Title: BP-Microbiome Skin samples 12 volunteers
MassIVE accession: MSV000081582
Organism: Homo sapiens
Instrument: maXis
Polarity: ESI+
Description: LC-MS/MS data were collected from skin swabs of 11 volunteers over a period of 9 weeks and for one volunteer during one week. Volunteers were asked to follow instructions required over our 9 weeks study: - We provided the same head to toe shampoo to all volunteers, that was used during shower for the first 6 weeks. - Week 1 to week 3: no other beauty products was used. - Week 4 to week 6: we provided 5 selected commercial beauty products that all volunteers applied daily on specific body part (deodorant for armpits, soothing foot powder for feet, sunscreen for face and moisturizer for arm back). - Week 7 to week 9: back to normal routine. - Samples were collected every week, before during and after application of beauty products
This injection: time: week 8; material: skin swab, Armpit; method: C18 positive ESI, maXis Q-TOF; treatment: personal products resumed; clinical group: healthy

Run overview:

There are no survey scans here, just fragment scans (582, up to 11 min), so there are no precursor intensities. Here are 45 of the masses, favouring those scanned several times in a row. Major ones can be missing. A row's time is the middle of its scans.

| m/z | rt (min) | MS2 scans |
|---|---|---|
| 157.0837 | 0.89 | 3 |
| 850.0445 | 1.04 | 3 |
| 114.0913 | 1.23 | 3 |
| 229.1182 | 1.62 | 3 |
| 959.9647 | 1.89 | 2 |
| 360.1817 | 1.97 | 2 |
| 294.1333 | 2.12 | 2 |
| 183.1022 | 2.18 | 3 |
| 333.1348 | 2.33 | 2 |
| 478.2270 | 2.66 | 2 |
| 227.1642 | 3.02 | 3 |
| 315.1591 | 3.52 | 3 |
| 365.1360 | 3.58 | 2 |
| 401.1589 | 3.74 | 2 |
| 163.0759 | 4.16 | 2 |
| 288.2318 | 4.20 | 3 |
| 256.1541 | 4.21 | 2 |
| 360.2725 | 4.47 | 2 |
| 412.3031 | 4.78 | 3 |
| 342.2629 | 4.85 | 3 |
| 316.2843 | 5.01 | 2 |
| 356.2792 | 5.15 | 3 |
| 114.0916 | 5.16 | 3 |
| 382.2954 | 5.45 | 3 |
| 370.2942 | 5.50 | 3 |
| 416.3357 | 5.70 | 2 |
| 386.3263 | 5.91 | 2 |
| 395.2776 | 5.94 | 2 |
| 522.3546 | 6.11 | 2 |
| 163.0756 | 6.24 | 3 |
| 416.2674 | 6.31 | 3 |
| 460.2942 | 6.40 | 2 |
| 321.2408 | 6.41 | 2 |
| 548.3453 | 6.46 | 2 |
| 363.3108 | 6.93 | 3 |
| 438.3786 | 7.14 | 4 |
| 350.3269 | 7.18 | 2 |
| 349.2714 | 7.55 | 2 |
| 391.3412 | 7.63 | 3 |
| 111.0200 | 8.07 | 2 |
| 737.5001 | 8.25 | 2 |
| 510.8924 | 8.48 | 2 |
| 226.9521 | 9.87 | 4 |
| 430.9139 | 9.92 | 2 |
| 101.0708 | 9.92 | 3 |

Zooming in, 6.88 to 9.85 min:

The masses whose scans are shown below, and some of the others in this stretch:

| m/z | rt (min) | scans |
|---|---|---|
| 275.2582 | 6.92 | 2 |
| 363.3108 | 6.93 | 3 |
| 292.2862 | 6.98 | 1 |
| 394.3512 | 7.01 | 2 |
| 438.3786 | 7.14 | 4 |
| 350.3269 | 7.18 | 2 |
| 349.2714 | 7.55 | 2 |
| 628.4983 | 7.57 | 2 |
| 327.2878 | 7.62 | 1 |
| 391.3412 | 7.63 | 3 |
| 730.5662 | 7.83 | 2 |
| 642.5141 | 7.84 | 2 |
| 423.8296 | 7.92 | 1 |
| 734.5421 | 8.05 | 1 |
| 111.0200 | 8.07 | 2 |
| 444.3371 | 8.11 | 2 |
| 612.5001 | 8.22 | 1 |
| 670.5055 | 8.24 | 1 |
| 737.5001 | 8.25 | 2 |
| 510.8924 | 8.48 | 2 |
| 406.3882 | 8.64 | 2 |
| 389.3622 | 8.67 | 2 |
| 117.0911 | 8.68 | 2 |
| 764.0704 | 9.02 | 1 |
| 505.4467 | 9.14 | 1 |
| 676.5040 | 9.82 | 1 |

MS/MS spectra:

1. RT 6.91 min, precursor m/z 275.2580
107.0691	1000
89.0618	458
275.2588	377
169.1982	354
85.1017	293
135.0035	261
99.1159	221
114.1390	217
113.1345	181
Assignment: Likely 2-(2-dodecoxyethoxy)ethanol, CCCCCCCCCCCCOCCOCCO or a close isomer (C16H34O3, [M+H]+). (p = 0.76). Likely class: Organooxygen compounds.
Peak assignments: 85.1017 C6H13+ | 99.1159 C7H15+ | 107.0691 C4H11O3+ | 275.2588 C16H35O3+ (precursor)

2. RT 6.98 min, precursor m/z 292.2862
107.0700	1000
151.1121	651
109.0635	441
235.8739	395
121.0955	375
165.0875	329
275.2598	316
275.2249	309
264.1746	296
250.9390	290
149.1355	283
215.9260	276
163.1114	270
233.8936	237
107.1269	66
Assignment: Appears at about the same time as scan 1, and the two masses fit one molecule, C16H34O3, as [M+H]+ there and [M+NH4]+ here. So this ion is probably C16H38NO3+.

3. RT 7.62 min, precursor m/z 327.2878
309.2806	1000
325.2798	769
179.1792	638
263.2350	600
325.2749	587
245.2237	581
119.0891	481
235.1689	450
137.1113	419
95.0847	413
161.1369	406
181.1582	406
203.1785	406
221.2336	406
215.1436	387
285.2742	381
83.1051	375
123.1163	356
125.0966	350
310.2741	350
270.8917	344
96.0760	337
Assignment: Best ion formula, uncertain: C20H39O3+. Another ion of the same compound would help confirm this. Much of the strong signal is not assigned to this ion.

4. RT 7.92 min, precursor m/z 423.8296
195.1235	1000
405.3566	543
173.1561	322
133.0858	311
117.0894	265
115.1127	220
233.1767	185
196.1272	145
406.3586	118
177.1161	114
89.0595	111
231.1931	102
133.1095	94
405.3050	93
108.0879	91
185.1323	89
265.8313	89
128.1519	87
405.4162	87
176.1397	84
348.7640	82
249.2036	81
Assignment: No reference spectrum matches. No formula scored well. Fragments with one fitting formula: 115.1127 C7H15O+, 89.0595 C4H9O2+.

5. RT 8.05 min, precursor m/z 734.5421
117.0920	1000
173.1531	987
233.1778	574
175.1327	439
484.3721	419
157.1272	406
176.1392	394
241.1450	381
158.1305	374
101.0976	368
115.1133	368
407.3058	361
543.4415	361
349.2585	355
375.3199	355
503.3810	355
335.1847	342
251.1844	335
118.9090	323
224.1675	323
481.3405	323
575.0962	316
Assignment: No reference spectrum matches. No formula scored well. Fragments with one fitting formula: 117.0920 C6H13O2+.

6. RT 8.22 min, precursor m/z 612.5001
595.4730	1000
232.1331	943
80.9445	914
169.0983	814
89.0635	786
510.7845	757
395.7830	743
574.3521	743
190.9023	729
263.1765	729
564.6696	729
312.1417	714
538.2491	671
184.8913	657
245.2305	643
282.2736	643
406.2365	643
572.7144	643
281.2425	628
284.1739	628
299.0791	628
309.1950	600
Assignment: Best ion formula, uncertain: C32H70NO9+. This scan alone may not settle the call. Much of the strong signal is not assigned to this ion.

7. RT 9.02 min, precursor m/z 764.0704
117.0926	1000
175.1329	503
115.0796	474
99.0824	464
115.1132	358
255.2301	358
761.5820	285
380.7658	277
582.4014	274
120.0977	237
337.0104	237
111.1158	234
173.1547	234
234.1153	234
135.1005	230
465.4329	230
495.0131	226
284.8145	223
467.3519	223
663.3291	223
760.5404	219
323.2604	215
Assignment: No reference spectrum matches. No formula scored well. Fragments with one fitting formula: 173.1547 C10H21O2+, 135.1005 C6H15O3+, 111.1158 C8H15+.

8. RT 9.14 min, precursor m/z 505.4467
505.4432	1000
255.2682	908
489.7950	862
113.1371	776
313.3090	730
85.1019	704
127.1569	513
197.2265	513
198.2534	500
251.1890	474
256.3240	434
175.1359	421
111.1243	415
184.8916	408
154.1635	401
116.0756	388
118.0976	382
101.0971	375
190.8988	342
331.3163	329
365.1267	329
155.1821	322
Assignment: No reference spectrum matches. No formula scored well. Fragments with one fitting formula: 118.0976 C4H12N3O+, 101.0971 C6H13O+, 85.1019 C6H13+.

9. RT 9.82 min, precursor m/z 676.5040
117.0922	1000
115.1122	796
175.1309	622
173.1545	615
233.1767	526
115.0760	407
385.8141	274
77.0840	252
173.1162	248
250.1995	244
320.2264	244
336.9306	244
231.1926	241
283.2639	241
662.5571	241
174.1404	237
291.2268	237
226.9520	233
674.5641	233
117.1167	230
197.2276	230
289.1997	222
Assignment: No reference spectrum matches. No formula scored well. Fragments with one fitting formula: 117.0922 C6H13O2+.

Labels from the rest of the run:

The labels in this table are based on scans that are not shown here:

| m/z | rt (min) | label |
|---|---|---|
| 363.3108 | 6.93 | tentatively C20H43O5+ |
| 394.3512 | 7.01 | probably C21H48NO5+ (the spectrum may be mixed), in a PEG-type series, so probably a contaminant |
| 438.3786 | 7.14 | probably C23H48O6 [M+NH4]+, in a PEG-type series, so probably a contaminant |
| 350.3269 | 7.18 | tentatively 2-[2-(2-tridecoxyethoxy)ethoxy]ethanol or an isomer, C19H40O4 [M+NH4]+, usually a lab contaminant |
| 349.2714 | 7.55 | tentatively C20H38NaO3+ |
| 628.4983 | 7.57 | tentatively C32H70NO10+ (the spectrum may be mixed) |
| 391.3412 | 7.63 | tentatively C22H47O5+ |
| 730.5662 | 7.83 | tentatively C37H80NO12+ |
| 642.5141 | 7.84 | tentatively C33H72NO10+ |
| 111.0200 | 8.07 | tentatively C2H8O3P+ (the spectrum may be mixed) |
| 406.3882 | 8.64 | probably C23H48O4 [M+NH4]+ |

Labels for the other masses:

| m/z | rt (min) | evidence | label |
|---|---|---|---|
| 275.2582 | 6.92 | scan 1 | likely 2-(2-dodecoxyethoxy)ethanol or an isomer, C16H34O3 [M+H]+, usually a lab contaminant |
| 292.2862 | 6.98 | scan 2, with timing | probably [M+NH4]+ of the molecule that gives 275.2582 (likely 2-(2-dodecoxyethoxy)ethanol or an isomer), usually a lab contaminant |
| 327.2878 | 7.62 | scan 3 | tentatively C20H39O3+ (the spectrum may be mixed) |
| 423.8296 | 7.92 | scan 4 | not assigned |
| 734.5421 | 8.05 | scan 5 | not assigned |
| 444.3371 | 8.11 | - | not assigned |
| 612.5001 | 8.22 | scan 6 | tentatively C32H70NO9+ (the spectrum may be mixed) |
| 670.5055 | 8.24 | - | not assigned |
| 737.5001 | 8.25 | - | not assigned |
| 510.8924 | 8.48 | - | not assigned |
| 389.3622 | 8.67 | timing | probably [M+H]+ of the molecule that gives 406.3882 (C23H48O4) |
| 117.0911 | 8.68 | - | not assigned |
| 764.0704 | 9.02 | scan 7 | not assigned |
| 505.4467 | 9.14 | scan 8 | not assigned |
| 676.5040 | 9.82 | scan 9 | not assigned |

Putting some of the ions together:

- At 6.92 min, 2 masses probably come from one molecule, likely 2-(2-dodecoxyethoxy)ethanol or an isomer (C16H34O3), usually a lab contaminant: 275.2582 [M+H]+ and 292.2862 [M+NH4]+.
- At 8.64 min, 2 masses probably come from one molecule, C23H48O4: 406.3882 [M+NH4]+ and 389.3622 [M+H]+.